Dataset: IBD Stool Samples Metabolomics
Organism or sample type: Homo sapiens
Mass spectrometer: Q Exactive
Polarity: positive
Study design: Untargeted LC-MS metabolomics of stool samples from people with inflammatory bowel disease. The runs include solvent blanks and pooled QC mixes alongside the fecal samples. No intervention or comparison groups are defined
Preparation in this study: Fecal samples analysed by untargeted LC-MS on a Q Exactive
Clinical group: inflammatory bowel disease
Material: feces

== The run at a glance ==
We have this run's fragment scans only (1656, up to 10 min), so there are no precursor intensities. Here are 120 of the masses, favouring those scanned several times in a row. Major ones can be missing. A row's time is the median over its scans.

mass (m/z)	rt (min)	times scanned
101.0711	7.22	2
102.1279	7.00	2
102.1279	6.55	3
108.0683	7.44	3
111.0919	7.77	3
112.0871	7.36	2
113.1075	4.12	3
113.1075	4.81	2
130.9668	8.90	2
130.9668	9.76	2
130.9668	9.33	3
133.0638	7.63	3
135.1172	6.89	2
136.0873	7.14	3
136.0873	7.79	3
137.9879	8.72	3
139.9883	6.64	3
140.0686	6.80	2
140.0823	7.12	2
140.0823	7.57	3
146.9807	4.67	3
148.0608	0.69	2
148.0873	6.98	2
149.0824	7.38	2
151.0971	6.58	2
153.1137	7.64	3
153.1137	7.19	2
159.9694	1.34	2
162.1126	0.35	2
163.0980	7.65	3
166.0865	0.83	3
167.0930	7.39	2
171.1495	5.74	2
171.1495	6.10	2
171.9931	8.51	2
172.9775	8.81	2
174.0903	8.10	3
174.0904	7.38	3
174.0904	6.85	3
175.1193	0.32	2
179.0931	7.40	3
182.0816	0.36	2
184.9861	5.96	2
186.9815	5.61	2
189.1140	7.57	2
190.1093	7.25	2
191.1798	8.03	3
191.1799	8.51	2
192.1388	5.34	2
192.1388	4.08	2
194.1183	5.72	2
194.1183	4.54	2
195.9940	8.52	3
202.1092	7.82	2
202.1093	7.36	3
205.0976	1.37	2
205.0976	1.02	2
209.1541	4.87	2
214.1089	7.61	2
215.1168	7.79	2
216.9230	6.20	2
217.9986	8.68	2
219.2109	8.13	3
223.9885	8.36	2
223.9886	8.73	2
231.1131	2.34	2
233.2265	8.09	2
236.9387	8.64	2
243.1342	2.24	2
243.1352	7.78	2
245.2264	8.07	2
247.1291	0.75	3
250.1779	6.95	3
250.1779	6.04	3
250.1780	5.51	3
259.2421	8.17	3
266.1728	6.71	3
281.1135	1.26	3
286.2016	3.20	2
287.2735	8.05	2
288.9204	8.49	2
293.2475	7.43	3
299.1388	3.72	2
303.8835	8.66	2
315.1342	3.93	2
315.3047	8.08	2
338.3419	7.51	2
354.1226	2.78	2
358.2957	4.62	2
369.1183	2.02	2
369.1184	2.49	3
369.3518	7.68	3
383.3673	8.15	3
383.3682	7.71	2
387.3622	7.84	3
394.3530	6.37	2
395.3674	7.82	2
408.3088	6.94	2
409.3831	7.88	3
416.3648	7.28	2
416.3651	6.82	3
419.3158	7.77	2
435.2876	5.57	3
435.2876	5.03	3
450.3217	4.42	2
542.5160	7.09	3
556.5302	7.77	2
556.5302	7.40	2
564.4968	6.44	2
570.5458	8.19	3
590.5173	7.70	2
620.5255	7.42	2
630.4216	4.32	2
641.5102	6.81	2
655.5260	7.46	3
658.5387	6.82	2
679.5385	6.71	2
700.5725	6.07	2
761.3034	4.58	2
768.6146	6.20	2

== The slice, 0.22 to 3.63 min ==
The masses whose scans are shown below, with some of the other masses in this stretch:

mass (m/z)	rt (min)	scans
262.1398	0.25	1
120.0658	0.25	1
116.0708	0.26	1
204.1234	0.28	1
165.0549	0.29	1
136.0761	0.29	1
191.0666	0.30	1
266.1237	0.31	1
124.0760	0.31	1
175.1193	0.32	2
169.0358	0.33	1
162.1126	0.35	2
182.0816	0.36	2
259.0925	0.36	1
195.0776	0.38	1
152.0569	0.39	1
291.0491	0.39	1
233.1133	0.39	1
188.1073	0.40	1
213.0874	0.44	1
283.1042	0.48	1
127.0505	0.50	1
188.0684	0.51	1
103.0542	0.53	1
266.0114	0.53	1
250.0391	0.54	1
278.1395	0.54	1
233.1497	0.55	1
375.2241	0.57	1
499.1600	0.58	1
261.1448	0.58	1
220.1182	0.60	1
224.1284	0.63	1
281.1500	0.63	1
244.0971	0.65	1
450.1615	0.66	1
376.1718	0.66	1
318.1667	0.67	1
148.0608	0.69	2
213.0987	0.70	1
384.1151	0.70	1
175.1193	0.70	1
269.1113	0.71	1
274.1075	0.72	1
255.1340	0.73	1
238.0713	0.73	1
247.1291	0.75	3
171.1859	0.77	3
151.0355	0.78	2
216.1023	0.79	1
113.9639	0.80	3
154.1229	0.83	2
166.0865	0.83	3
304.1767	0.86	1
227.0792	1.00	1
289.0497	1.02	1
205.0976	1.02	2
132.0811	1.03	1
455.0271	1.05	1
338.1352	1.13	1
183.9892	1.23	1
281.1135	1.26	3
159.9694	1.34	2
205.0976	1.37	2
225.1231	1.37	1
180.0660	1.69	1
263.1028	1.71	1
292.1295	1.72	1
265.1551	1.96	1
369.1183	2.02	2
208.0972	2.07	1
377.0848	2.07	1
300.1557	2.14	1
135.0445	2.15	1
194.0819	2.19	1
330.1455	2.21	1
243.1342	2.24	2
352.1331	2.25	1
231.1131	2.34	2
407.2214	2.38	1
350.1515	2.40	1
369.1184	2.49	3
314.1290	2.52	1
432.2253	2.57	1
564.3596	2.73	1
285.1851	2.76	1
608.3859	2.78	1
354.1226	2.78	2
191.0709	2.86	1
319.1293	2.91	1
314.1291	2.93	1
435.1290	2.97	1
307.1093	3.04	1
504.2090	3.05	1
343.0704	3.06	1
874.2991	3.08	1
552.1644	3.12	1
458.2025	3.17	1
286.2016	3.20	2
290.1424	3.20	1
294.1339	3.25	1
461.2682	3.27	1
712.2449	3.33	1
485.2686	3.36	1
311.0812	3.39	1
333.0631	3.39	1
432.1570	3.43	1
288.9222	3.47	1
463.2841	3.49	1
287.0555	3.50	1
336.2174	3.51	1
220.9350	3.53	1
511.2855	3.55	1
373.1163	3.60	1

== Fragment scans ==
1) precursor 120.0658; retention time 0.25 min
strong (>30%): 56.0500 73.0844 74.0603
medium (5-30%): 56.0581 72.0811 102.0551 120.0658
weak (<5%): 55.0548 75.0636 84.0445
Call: Tentatively threonine, CC(O)C(N)C(=O)O (C4H9NO3, [M+H]+). Class: Carboxylic acids and derivatives.
Candidates for C4H9NO3 [M+H]+, with the chance of each:
- threonine, CC(O)C(N)C(=O)O: 0.65
- not listed: 0.35
Peak formulas, by exact mass:
- m/z 56.0500 C3H6N+ loss of CH2O2 + H2O
- m/z 74.0603 C3H8NO+ loss of CH2O2
- m/z 102.0551 C4H8NO2+ loss of H2O
- m/z 120.0658 precursor

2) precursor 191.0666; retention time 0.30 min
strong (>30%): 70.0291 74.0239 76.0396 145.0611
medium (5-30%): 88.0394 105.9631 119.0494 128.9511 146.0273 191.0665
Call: Tentatively H-ASP(GLY-OH)-OH, NC(CC(=O)NCC(=O)O)C(=O)O (C6H10N2O5, [M+H]+). Class: Carboxylic acids and derivatives.
Candidates for C6H10N2O5 [M+H]+, with the chance of each:
- H-ASP(GLY-OH)-OH, NC(CC(=O)NCC(=O)O)C(=O)O: 0.53
- NC(CC(=O)O)C(=O)NCC(=O)O: 0.08
- not listed: 0.39
Peak formulas, by exact mass:
- m/z 70.0291 C3H4NO+
- m/z 74.0239 C2H4NO2+
- m/z 76.0396 C2H6NO2+
- m/z 88.0394 C3H6NO2+
- m/z 145.0611 C5H9N2O3+ loss of CH2O2
- m/z 191.0665 precursor

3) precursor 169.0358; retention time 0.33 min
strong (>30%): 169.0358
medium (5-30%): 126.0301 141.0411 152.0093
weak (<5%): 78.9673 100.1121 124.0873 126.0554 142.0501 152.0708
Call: Tentatively Uric acid, O=c1[nH]c(=O)c2[nH]c(O)nc2[nH]1 (C5H4N4O3, [M+H]+). Class: Imidazopyrimidines.
Candidates for C5H4N4O3 [M+H]+, with the chance of each:
- Uric acid, O=c1[nH]c(=O)c2[nH]c(O)nc2[nH]1: 0.58
- 2,4-dihydro-1H-pyrazolo[4,3-d]pyrimidine-3,5,7-trione, O=c1[nH]c(=O)c2[nH][nH]c(=O)c2[nH]1: 0.04
- not listed: 0.38
Peak formulas, by exact mass:
- m/z 126.0301 C4H4N3O2+ loss of HNCO
- m/z 141.0411 C4H5N4O2+ loss of CO
- m/z 169.0358 precursor

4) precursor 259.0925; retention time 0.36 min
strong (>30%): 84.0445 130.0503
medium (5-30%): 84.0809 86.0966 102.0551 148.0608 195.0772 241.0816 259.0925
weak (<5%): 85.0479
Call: [M+H-H2O]+ of C10H16N2O7; a weak lead is Glu-glu, NC(CCC(=O)O)C(=O)NC(CCC(=O)O)C(=O)O or something close to it. Class: Carboxylic acids and derivatives.
Peak formulas, by exact mass:
- m/z 84.0445 C4H6NO+
- m/z 84.0809 C5H10N+
- m/z 86.0966 C5H12N+
- m/z 102.0551 C4H8NO2+
- m/z 130.0503 C5H8NO3+
- m/z 148.0608 C5H10NO4+
- m/z 195.0772 C9H11N2O3+ loss of CH2O2 + H2O
- m/z 241.0816 C10H13N2O5+ loss of H2O
- m/z 259.0925 precursor

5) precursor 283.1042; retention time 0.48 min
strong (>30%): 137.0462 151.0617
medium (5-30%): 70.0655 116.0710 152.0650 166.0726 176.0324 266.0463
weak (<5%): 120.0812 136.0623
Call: C11H15N4O5+; most likely C11H14N4O5 as [M+H]+. No structure assigned.
Candidates for C11H14N4O5 [M+H]+, with the chance of each:
- 6-O-methylinosine, COc1ncnc2c1ncn2C1OC(CO)C(O)C1O: 0.07
- 1-Methylinosine, Cn1cnc2c(ncn2C2OC(CO)C(O)C2O)c1=O: 0.06
- not listed: 0.87
Peak formulas, by exact mass:
- m/z 70.0655 C4H8N+
- m/z 116.0710 C5H10NO2+
- m/z 120.0812 C8H10N+
- m/z 137.0462 C5H5N4O+
- m/z 151.0617 C6H7N4O+

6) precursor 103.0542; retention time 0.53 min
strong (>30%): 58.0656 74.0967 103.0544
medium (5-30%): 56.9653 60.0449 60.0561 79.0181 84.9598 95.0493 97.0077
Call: The ion is C8H7+. This ion alone may not settle the call.

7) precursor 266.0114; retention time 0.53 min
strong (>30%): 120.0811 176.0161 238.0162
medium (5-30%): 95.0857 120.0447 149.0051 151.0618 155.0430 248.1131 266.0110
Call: Neutral losses: CO to 238.0162.

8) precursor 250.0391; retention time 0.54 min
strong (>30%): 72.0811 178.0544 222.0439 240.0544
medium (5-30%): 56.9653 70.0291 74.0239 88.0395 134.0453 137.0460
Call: Neutral losses: CO to 222.0439. Fragments with one fitting formula: 137.0460 C5H5N4O+, 88.0395 C3H6NO2+, 74.0239 C2H4NO2+, 72.0811 C4H10N+, 70.0291 C3H4NO+.

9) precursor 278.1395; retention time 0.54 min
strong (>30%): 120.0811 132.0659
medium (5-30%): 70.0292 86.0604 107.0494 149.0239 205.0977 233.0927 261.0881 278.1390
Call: The ion is C15H20NO4+. A better scan would help confirm this.
Peak formulas, by exact mass:
- m/z 70.0292 C3H4NO+
- m/z 86.0604 C4H8NO+
- m/z 107.0494 C7H7O+
- m/z 120.0811 C8H10N+
- m/z 132.0659 C5H10NO3+
- m/z 149.0239 C8H5O3+
- m/z 278.1390 precursor

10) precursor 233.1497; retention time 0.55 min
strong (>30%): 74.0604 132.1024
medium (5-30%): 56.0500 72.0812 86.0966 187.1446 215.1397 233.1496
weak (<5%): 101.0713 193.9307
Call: C10H21N2O4+; most likely C10H20N2O4 as [M+H]+. No structure assigned. Class: Carboxylic acids and derivatives.
Peak formulas, by exact mass:
- m/z 56.0500 C3H6N+
- m/z 72.0812 C4H10N+
- m/z 74.0604 C3H8NO+
- m/z 86.0966 C5H12N+
- m/z 101.0713 C4H9N2O+
- m/z 132.1024 C6H14NO2+
- m/z 187.1446 C9H19N2O2+ loss of CH2O2
- m/z 215.1397 C10H19N2O3+ loss of H2O
- m/z 233.1496 precursor

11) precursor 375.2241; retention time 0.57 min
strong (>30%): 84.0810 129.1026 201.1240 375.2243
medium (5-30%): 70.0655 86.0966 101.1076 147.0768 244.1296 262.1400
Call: [M+H]+ of C16H30N4O6; a weak lead is Lys-Ile-Asp, CCC(C)C(NC(=O)C(N)CCCCN)C(=O)NC(CC(=O)O)C(=O)O or something close to it.
Peak formulas, by exact mass:
- m/z 70.0655 C4H8N+
- m/z 84.0810 C5H10N+
- m/z 86.0966 C5H12N+
- m/z 101.1076 C5H13N2+
- m/z 129.1026 C6H13N2O+
- m/z 147.0768 C5H11N2O3+
- m/z 201.1240 C9H17N2O3+
- m/z 244.1296 C10H18N3O4+
- m/z 262.1400 C10H20N3O5+
- m/z 375.2243 precursor

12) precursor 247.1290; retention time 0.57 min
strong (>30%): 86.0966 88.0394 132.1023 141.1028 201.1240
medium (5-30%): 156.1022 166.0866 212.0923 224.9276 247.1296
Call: aspartylleucine, C10H18N2O5, [M+H]+, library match (level 2). SMILES C(CC(C)C)(NC(=O)C(N)CC(=O)O)C(=O)O A positional isomer or stereoisomer could give the same spectrum.
Peak formulas, by exact mass:
- m/z 86.0966 C5H12N+
- m/z 88.0394 C3H6NO2+
- m/z 132.1023 C6H14NO2+
- m/z 141.1028 C7H13N2O+
- m/z 156.1022 C8H14NO2+ loss of C2H5NO3
- m/z 166.0866 C9H12NO2+
- m/z 201.1240 C9H17N2O3+ loss of CH2O2
- m/z 212.0923 C10H14NO4+ loss of H2O + NH3
- m/z 247.1296 precursor

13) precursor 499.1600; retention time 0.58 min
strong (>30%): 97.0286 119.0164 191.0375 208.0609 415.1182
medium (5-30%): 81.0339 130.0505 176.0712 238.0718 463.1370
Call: Fragments with one fitting formula: 130.0505 C5H8NO3+, 97.0286 C5H5O2+, 81.0339 C5H5O+.

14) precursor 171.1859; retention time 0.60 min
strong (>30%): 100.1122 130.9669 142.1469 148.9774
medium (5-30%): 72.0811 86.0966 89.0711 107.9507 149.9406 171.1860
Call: C10H23N2+; most likely C10H22N2 as [M+H]+. No structure assigned.
Peak formulas, by exact mass:
- m/z 72.0811 C4H10N+ loss of C6H13N
- m/z 86.0966 C5H12N+ loss of C5H11N
- m/z 100.1122 C6H14N+ loss of C4H9N
- m/z 171.1860 precursor

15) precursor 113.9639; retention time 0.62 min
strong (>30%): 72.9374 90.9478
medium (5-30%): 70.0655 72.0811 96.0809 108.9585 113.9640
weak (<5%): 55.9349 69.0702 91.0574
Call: Likely iron adduct ion: FeC2H4NO+.

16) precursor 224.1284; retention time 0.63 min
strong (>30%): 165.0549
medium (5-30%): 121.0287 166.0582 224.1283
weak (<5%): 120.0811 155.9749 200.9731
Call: C12H18NO3+; most likely C12H18NO3 as [M]+. No structure assigned.
Candidates for C12H18NO3 [M]+, with the chance of each:
- 4-Hydroxybenzoylcholine, C[N+](C)(C)CCOC(=O)c1ccc(O)cc1: 0.31
- not listed: 0.69
Peak formulas, by exact mass:
- m/z 120.0811 C8H10N+
- m/z 121.0287 C7H5O2+
- m/z 165.0549 C9H9O3+ loss of C3H9N
- m/z 224.1283 precursor

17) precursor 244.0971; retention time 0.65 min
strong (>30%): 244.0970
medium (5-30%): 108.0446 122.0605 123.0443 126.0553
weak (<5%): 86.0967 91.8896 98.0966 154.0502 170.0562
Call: C14H14NO3+; most likely C14H13NO3 as [M+H]+. No structure assigned.
Peak formulas, by exact mass:
- m/z 108.0446 C6H6NO+
- m/z 122.0605 C7H8NO+
- m/z 123.0443 C7H7O2+
- m/z 126.0553 C6H8NO2+
- m/z 154.0502 C7H8NO3+ loss of C7H6
- m/z 244.0970 precursor

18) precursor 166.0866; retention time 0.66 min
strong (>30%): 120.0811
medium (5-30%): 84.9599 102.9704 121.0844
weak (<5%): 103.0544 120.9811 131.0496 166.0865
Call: Likely Phenylalanine, NC(Cc1ccccc1)C(=O)O (C9H11NO2, [M+H]+). Class: Carboxylic acids and derivatives.
Candidates for C9H11NO2 [M+H]+, with the chance of each:
- Phenylalanine, NC(Cc1ccccc1)C(=O)O: 0.88
- not listed: 0.12
Peak formulas, by exact mass:
- m/z 120.0811 C8H10N+ phenylalanine immonium
- m/z 166.0865 precursor

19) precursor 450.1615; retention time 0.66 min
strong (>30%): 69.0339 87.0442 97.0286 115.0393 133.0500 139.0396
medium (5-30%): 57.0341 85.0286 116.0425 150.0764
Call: C18H28NO12+; most likely C18H24O12 as [M+NH4]+. No structure assigned.
Candidates for C18H24O12 [M+NH4]+, with the chance of each:
- Apiosylglucosyl 4-hydroxybenzoate, O=C(OC1OC(COC2OCC(O)(CO)C2O)C(O)C(O)C1O)c1ccc(O)cc1: 0.24
- O=C(O)c1ccc(OC2OC(COC3OCC(O)(CO)C3O)C(O)C(O)C2O)cc1: 0.10
- O=C(O)c1ccc(OC2OC(CO)C(O)C(O)C2OC2OCC(O)(CO)C2O)cc1 (in silico): 0.05
- not listed: 0.61
Peak formulas, by exact mass:
- m/z 57.0341 C3H5O+
- m/z 69.0339 C4H5O+
- m/z 85.0286 C4H5O2+
- m/z 87.0442 C4H7O2+
- m/z 97.0286 C5H5O2+
- m/z 115.0393 C5H7O3+
- m/z 133.0500 C5H9O4+
- m/z 139.0396 C7H7O3+
- m/z 150.0764 C5H12NO4+

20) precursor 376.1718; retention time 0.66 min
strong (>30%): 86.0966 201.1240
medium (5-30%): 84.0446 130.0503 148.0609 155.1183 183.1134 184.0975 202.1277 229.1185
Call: C15H26N3O8+; most likely C15H25N3O8 as [M+H]+. No structure assigned.
Candidates for C15H25N3O8 [M+H]+, with the chance of each:
- Asp-Ile-Glu, CCC(C)C(NC(=O)C(N)CC(=O)O)C(=O)NC(CCC(=O)O)C(=O)O: 0.11
- Asp-Leu-Glu, CC(C)CC(NC(=O)C(N)CC(=O)O)C(=O)NC(CCC(=O)O)C(=O)O: 0.09
- CC(C)CC(NC(=O)CC(N)C(=O)O)C(=O)NC(CCC(=O)O)C(=O)O (in silico): 0.04
- not listed: 0.76
Peak formulas, by exact mass:
- m/z 84.0446 C4H6NO+
- m/z 86.0966 C5H12N+
- m/z 130.0503 C5H8NO3+
- m/z 148.0609 C5H10NO4+
- m/z 155.1183 C8H15N2O+
- m/z 183.1134 C9H15N2O2+
- m/z 184.0975 C9H14NO3+
- m/z 201.1240 C9H17N2O3+
- m/z 229.1185 C10H17N2O4+

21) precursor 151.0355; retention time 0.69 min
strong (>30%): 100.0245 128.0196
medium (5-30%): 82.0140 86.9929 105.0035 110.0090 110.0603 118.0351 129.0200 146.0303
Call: Likely magnesium adduct ion: MgC5H7N2O2+.

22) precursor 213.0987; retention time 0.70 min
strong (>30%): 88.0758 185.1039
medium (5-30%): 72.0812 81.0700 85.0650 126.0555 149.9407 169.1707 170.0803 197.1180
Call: Best ion formula, uncertain: C8H13N4O3+.
Candidates for C8H12N4O3 [M+H]+, with the chance of each:
- CN(C=O)c1c(N)n(C)c(=O)n(C)c1=O: 0.44
- not listed: 0.56
Peak formulas, by exact mass:
- m/z 72.0812 C4H10N+
- m/z 81.0700 C6H9+
- m/z 85.0650 C5H9O+
- m/z 88.0758 C4H10NO+
- m/z 126.0555 C6H8NO2+ loss of C2H5N3O
- m/z 170.0803 C6H10N4O2+•
- m/z 185.1039 C7H13N4O2+ loss of CO

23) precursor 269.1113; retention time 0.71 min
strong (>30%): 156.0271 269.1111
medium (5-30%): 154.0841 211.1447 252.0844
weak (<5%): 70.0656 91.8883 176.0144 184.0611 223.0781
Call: Appears at about the same time as scan 12, and together they fit one molecule, C10H18N2O5, as [M+H]+ there and [M+Na]+ here. So this ion is probably C10H18N2NaO5+.
Peak formulas, by exact mass:
- m/z 70.0656 C4H8N+
- m/z 154.0841 C6H13NNaO2+
- m/z 156.0271 C4H7NNaO4+
- m/z 184.0611 C8H10NO4+
- m/z 252.0844 C10H15NNaO5+ loss of NH3
- m/z 269.1111 precursor

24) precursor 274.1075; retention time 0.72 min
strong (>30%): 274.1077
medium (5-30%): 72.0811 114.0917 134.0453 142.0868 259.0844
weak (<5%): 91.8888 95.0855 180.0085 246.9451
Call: Best ion formula, uncertain: C15H16NO4+.
Peak formulas, by exact mass:
- m/z 72.0811 C4H10N+
- m/z 95.0855 C7H11+
- m/z 134.0453 C4H8NO4+
- m/z 142.0868 C7H12NO2+
- m/z 259.0844 C14H13NO4+•
- m/z 274.1077 precursor

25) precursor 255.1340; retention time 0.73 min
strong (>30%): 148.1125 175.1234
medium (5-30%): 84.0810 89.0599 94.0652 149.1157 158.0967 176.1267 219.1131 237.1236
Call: Tentatively pyrraline, NC(CCCCn1c(C=O)ccc1CO)C(=O)O (C12H18N2O4, [M+H]+).
Candidates for C12H18N2O4 [M+H]+, with the chance of each:
- pyrraline, NC(CCCCn1c(C=O)ccc1CO)C(=O)O: 0.68
- NC(CCCCc1cc(CO)[nH]c1C=O)C(=O)O: 0.04
- not listed: 0.28
Peak formulas, by exact mass:
- m/z 84.0810 C5H10N+
- m/z 89.0599 C4H9O2+
- m/z 94.0652 C6H8N+
- m/z 148.1125 C10H14N+
- m/z 158.0967 C11H12N+
- m/z 175.1234 C11H15N2+ loss of CH4O4
- m/z 219.1131 C12H15N2O2+ loss of 2 H2O
- m/z 237.1236 C12H17N2O3+ loss of H2O

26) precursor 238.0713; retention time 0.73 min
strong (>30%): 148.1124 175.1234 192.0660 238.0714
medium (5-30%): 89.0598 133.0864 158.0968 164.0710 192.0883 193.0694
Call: C11H12NO5+; most likely C11H11NO5 as [M+H]+. No structure assigned.

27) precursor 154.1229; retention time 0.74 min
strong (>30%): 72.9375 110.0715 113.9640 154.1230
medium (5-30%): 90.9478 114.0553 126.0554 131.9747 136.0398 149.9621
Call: Best ion formula, uncertain: C9H16NO+. A better scan would help confirm this. Much of the strong signal is not assigned to this ion.

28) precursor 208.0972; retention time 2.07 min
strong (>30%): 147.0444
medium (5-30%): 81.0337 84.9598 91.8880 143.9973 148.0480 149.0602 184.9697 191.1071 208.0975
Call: Best ion formula, uncertain: C11H14NO3+.
Peak formulas, by exact mass:
- m/z 81.0337 C5H5O+
- m/z 147.0444 C9H7O2+ loss of C2H7NO
- m/z 149.0602 C9H9O2+ loss of C2H5NO
- m/z 208.0975 precursor

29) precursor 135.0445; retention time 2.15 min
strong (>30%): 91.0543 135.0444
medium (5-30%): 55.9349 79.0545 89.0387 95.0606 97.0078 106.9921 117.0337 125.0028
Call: Best ion formula, uncertain: C8H7O2+.

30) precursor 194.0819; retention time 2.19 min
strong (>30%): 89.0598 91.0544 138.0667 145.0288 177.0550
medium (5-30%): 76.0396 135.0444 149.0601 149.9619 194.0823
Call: C10H12NO3+; most likely C10H11NO3 as [M+H]+. No structure assigned.
Peak formulas, by exact mass:
- m/z 76.0396 C2H6NO2+
- m/z 89.0598 C4H9O2+
- m/z 91.0544 C7H7+
- m/z 135.0444 C8H7O2+ loss of C2H5NO
- m/z 145.0288 C9H5O2+
- m/z 149.0601 C9H9O2+ loss of CH3NO
- m/z 177.0550 C10H9O3+ loss of NH3
- m/z 194.0823 precursor

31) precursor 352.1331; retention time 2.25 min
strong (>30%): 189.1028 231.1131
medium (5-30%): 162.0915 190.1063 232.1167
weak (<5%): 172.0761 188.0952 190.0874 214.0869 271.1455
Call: Candidate ion formulas, none certain: C16H22N3O4S+, score 0.75. If C16H22N3O4S+: fragments: 231.1131 C13H15N2O2+, 189.1028 C11H13N2O+, 162.0915 C10H12NO+.

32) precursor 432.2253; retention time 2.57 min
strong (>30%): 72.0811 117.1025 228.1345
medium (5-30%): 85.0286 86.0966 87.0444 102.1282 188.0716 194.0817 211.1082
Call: [M+H]+ of C21H29N5O5; a weak lead is CC(C)C(N)C(=O)NC(CCC(N)=O)C(=O)NC(Cc1c[nH]c2ccccc12)C(=O)O or something close to it. A better scan would help confirm this.
Peak formulas, by exact mass:
- m/z 72.0811 C4H10N+
- m/z 85.0286 C4H5O2+
- m/z 86.0966 C5H12N+
- m/z 87.0444 C4H7O2+
- m/z 102.1282 C6H16N+
- m/z 117.1025 C5H13N2O+
- m/z 188.0716 C11H10NO2+
- m/z 194.0817 C10H12NO3+
- m/z 211.1082 C10H15N2O3+
- m/z 228.1345 C10H18N3O3+

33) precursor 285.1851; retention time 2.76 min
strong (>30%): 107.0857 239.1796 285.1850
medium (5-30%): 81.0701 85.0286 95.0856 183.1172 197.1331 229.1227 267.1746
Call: Neutral losses: H2O to 267.1746, CH2O2 to 239.1796, C4H8 to 229.1227. Fragments with one fitting formula: 107.0857 C8H11+, 95.0856 C7H11+, 85.0286 C4H5O2+, 81.0701 C6H9+.

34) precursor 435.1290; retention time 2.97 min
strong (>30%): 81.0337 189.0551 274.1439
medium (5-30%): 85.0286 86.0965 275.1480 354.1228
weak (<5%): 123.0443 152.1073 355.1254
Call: Fragments with one fitting formula: 86.0965 C5H12N+, 85.0286 C4H5O2+, 81.0337 C5H5O+.

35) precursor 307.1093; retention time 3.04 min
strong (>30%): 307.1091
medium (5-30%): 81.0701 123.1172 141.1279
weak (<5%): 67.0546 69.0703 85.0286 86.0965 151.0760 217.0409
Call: Fragments with one fitting formula: 151.0760 C9H11O2+, 141.1279 C9H17O+, 123.1172 C9H15+, 86.0965 C5H12N+, 85.0286 C4H5O2+, 81.0701 C6H9+, 69.0703 C5H9+, 67.0546 C5H7+. Commonly read as 86.0965 (leucine or isoleucine immonium), though other structures fit.

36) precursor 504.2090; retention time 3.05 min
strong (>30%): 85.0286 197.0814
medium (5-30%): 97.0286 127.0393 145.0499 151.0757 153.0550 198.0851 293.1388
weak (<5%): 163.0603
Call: C22H34NO12+; most likely C22H30O12 as [M+NH4]+. No structure assigned. A better scan would help confirm this.
Peak formulas, by exact mass:
- m/z 85.0286 C4H5O2+
- m/z 97.0286 C5H5O2+
- m/z 127.0393 C6H7O3+
- m/z 145.0499 C6H9O4+
- m/z 151.0757 C9H11O2+
- m/z 153.0550 C8H9O3+
- m/z 163.0603 C6H11O5+
- m/z 197.0814 C10H13O4+
- m/z 293.1388 C16H21O5+

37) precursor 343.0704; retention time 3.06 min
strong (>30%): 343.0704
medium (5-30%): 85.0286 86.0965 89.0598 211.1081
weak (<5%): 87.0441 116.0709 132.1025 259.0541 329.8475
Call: Fragments with one fitting formula: 132.1025 C6H14NO2+, 116.0709 C5H10NO2+, 89.0598 C4H9O2+, 87.0441 C4H7O2+, 86.0965 C5H12N+, 85.0286 C4H5O2+. Commonly read as 89.0598 (polyethylene glycol unit), 86.0965 (leucine or isoleucine immonium), though other structures fit.

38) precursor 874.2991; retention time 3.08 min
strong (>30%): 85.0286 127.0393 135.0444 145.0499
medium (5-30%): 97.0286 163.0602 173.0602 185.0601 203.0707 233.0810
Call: [M+NH4]+ of C38H48O22; a weak lead is OCC1OC(OCC2OC(Oc3cc4c(cc3C3OCC5C(c6ccc7c(c6)OCO7)OCC35)OCO4)C(OC3OC(CO)C(O)C(O)C3O)C(O)C2O)C(O)C(O)C1O or something close to it.
Candidates for C38H48O22 [M+NH4]+, with the chance of each:
- OCC1OC(OCC2OC(Oc3cc4c(cc3C3OCC5C(c6ccc7c(c6)OCO7)OCC35)OCO4)C(OC3OC(CO)C(O)C(O)C3O)C(O)C2O)C(O)C(O)C1O: 0.24
- OCC1OC(OCC2OC(Oc3cc4c(cc3C3OCC5C(c6ccc7c(c6)OCO7)OCC35)OCO4)C(O)C(OC3OC(CO)C(O)C(O)C3O)C2O)C(O)C(O)C1O: 0.12
- OCC1OC(OCC2OC(OCC3OC(Oc4cc5c(cc4C4OCC6C(c7ccc8c(c7)OCO8)OCC46)OCO5)C(O)C(O)C3O)C(O)C(O)C2O)C(O)C(O)C1O: 0.11
- OCC1OC(OCC2OC(Oc3cc(C4OCC5C(c6ccc7c(c6)OCO7)OCC45)cc4c3OCO4)C(OC3OC(CO)C(O)C(O)C3O)C(O)C2O)C(O)C(O)C1O: 0.05
- not listed: 0.48
Peak formulas, by exact mass:
- m/z 85.0286 C4H5O2+
- m/z 97.0286 C5H5O2+
- m/z 127.0393 C6H7O3+
- m/z 135.0444 C8H7O2+
- m/z 145.0499 C6H9O4+
- m/z 163.0602 C6H11O5+
- m/z 173.0602 C11H9O2+
- m/z 185.0601 C12H9O2+
- m/z 203.0707 C12H11O3+
- m/z 233.0810 C13H13O4+

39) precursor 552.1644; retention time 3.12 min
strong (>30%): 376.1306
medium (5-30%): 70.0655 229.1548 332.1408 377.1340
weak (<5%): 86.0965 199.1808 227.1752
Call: Best ion formula, uncertain: C24H27FN3O11+.
Peak formulas, by exact mass:
- m/z 70.0655 C4H8N+
- m/z 229.1548 C11H21N2O3+
- m/z 376.1306 C18H19FN3O5+

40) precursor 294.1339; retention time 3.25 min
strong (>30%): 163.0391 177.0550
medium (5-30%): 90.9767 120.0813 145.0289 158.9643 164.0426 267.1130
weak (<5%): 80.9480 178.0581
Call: Best ion formula, uncertain: C15H20NO5+.
Peak formulas, by exact mass:
- m/z 120.0813 C8H10N+
- m/z 145.0289 C9H5O2+
- m/z 163.0391 C9H7O3+
- m/z 177.0550 C10H9O3+

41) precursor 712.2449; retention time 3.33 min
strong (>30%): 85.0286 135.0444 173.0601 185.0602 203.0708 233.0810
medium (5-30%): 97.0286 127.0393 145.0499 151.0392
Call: C32H42NO17+; most likely C32H38O17 as [M+NH4]+. No structure assigned. Class: Lignan glycosides.
Candidates for C32H38O17 [M+NH4]+, with the chance of each:
- Sesaminol glucosyl-(1->2)-glucoside, OCC1OC(OC2C(Oc3cc4c(cc3C3OCC5C(c6ccc7c(c6)OCO7)OCC35)OCO4)OC(CO)C(O)C2O)C(O)C(O)C1O: 0.15
- OCC1OC(OC2C(CO)OC(Oc3cc4c(cc3C3OCC5C(c6ccc7c(c6)OCO7)OCC35)OCO4)C(O)C2O)C(O)C(O)C1O: 0.14
- OCC1OC(OC2C(O)C(CO)OC(Oc3cc4c(cc3C3OCC5C(c6ccc7c(c6)OCO7)OCC35)OCO4)C2O)C(O)C(O)C1O: 0.11
- Neocuscutoside C, OCC1OC(OCC2OC(Oc3cc4c(cc3C3OCC5C(c6ccc7c(c6)OCO7)OCC35)OCO4)C(O)C(O)C2O)C(O)C(O)C1O: 0.05
- not listed: 0.55
Peak formulas, by exact mass:
- m/z 85.0286 C4H5O2+
- m/z 97.0286 C5H5O2+
- m/z 127.0393 C6H7O3+
- m/z 135.0444 C8H7O2+
- m/z 145.0499 C6H9O4+
- m/z 151.0392 C8H7O3+
- m/z 173.0601 C11H9O2+
- m/z 185.0602 C12H9O2+
- m/z 203.0708 C12H11O3+
- m/z 233.0810 C13H13O4+

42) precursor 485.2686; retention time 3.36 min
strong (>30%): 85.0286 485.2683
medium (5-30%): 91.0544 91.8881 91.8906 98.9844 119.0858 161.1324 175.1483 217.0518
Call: Fragments with one fitting formula: 161.1324 C12H17+, 119.0858 C9H11+, 91.0544 C7H7+, 85.0286 C4H5O2+.

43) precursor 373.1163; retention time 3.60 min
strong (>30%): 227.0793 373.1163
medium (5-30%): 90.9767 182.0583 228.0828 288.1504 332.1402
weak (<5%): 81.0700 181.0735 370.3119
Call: Best ion formula, uncertain: C20H18N2NaO4+.
Peak formulas, by exact mass:
- m/z 81.0700 C6H9+
- m/z 181.0735 C10H10N2Na+
- m/z 182.0583 C10H9NNaO+
- m/z 227.0793 C11H12N2NaO2+
- m/z 373.1163 precursor

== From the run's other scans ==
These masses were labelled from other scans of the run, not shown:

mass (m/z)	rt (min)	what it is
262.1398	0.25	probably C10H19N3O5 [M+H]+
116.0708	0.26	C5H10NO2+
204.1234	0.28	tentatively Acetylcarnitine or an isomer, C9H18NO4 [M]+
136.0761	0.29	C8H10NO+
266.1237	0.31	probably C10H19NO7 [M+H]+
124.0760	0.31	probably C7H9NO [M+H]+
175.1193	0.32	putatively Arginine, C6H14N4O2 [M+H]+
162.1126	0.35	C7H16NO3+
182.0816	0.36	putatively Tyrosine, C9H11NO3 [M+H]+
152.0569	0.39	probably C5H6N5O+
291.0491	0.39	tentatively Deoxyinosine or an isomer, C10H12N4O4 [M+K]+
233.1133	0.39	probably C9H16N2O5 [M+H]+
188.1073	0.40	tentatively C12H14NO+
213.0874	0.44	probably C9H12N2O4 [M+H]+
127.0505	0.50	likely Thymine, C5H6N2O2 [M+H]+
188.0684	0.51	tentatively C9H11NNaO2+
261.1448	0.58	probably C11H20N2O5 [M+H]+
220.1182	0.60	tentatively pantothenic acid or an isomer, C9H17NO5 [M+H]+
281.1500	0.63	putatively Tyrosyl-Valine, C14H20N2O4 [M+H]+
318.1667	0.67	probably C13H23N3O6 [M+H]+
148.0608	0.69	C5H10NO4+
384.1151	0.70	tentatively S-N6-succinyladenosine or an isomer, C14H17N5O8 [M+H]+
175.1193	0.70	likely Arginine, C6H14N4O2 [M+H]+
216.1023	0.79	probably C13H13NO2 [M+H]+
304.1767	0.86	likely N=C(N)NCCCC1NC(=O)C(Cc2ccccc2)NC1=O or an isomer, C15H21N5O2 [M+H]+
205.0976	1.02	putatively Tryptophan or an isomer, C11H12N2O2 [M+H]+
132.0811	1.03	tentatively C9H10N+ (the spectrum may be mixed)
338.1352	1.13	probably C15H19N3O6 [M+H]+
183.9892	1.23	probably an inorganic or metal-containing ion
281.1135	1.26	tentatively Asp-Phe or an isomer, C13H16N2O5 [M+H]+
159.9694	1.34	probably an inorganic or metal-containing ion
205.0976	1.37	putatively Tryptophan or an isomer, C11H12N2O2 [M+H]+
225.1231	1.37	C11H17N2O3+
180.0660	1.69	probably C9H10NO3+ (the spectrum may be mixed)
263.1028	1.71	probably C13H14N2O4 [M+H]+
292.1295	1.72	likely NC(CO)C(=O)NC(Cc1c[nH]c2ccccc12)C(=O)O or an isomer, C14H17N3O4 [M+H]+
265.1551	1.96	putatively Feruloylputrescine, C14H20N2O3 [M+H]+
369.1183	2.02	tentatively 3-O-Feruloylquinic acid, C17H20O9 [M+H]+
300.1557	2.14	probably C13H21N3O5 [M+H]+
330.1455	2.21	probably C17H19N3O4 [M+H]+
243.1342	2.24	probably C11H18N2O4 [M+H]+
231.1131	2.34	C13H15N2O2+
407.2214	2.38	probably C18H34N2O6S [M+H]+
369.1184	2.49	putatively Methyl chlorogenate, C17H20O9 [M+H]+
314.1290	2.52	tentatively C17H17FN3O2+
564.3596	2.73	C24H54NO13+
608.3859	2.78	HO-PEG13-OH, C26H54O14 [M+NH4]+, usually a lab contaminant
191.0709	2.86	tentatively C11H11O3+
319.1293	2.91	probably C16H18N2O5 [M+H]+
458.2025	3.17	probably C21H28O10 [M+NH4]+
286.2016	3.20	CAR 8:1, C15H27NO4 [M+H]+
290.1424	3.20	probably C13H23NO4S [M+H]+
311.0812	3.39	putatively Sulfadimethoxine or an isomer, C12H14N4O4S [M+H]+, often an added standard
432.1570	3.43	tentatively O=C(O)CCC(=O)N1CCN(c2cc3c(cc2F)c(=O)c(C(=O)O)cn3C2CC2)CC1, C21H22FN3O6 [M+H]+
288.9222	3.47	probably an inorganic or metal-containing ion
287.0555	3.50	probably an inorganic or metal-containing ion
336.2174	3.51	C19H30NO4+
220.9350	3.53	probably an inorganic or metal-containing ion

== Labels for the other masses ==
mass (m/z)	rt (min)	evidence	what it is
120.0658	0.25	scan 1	tentatively threonine, C4H9NO3 [M+H]+
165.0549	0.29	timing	probably [M+H-NH3]+ of the molecule that gives 182.0816 (putatively Tyrosine)
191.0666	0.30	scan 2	tentatively H-ASP(GLY-OH)-OH, C6H10N2O5 [M+H]+
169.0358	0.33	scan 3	tentatively Uric acid, C5H4N4O3 [M+H]+
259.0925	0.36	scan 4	tentatively Glu-glu or an isomer, C10H16N2O7 [M+H-H2O]+
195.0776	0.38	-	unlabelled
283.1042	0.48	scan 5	probably C11H14N4O5 [M+H]+
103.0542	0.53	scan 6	probably C8H7+
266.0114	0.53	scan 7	unlabelled
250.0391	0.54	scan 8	unlabelled
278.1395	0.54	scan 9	probably C15H20NO4+
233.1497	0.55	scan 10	probably C10H20N2O4 [M+H]+
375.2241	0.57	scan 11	tentatively Lys-Ile-Asp or an isomer, C16H30N4O6 [M+H]+
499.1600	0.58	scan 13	unlabelled
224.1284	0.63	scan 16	probably C12H18NO3 [M]+
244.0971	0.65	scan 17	probably C14H13NO3 [M+H]+
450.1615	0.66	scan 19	probably C18H24O12 [M+NH4]+
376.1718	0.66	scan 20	probably C15H25N3O8 [M+H]+
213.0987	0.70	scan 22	tentatively C8H13N4O3+
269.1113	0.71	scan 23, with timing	probably [M+Na]+ of the molecule that gives 247.1291 (putatively aspartylleucine or an isomer)
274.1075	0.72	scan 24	tentatively C15H16NO4+
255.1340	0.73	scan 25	tentatively pyrraline, C12H18N2O4 [M+H]+
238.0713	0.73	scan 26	probably C11H11NO5 [M+H]+
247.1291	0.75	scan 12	putatively aspartylleucine or an isomer, C10H18N2O5 [M+H]+
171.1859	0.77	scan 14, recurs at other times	probably C10H22N2 [M+H]+ (perhaps background, or a peak's tail)
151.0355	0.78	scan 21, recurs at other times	probably a magnesium adduct ion (perhaps background, or a peak's tail)
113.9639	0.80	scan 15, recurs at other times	probably an iron adduct ion (perhaps background, or a peak's tail)
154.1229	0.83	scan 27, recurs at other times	tentatively C9H16NO+ (the spectrum may be mixed) (perhaps background, or a peak's tail)
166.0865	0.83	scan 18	likely Phenylalanine, C9H11NO2 [M+H]+
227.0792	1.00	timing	probably [M+Na]+ of the molecule that gives 205.0976 (putatively Tryptophan or an isomer)
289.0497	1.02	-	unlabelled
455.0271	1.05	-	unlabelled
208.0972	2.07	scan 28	tentatively C11H14NO3+
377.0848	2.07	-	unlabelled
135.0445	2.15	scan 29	tentatively C8H7O2+
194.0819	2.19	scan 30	probably C10H11NO3 [M+H]+
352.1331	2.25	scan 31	unlabelled
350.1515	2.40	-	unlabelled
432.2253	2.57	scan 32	tentatively CC(C)C(N)C(=O)NC(CCC(N)=O)C(=O)NC(Cc1c[nH]c2ccccc12)C(=O)O or an isomer, C21H29N5O5 [M+H]+
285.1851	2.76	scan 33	unlabelled
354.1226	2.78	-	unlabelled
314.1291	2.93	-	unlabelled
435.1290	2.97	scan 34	unlabelled
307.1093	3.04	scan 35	unlabelled
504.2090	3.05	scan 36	probably C22H30O12 [M+NH4]+
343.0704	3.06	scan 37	unlabelled
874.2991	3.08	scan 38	tentatively OCC1OC(OCC2OC(Oc3cc4c(cc3C3OCC5C(c6ccc7c(c6)OCO7)OCC35)OCO4)C(OC3OC(CO)C(O)C(O)C3O)C(O)C2O)C(O)C(O)C1O or an isomer, C38H48O22 [M+NH4]+
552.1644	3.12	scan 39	tentatively C24H27FN3O11+
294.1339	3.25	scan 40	tentatively C15H20NO5+
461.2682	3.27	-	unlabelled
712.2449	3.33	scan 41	probably C32H38O17 [M+NH4]+
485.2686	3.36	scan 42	unlabelled
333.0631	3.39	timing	probably [M+Na]+ of the molecule that gives 311.0812 (putatively Sulfadimethoxine or an isomer), often an added standard
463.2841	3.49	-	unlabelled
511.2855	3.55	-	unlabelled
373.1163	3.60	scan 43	tentatively C20H18N2NaO4+

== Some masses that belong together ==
- At 0.36 min, 2 masses probably come from one molecule, putatively Tyrosine (C9H11NO3): 182.0816 [M+H]+ and 165.0549 [M+H-NH3]+.
- At 0.75 min, 2 masses probably come from one molecule, putatively aspartylleucine or an isomer (C10H18N2O5): 247.1291 [M+H]+ and 269.1113 [M+Na]+.
- At 1.02 min, 2 masses probably come from one molecule, putatively Tryptophan or an isomer (C11H12N2O2): 205.0976 [M+H]+ and 227.0792 [M+Na]+.
- At 3.39 min, 2 masses probably come from one molecule, putatively Sulfadimethoxine or an isomer (C12H14N4O4S), often an added standard: 311.0812 [M+H]+ and 333.0631 [M+Na]+.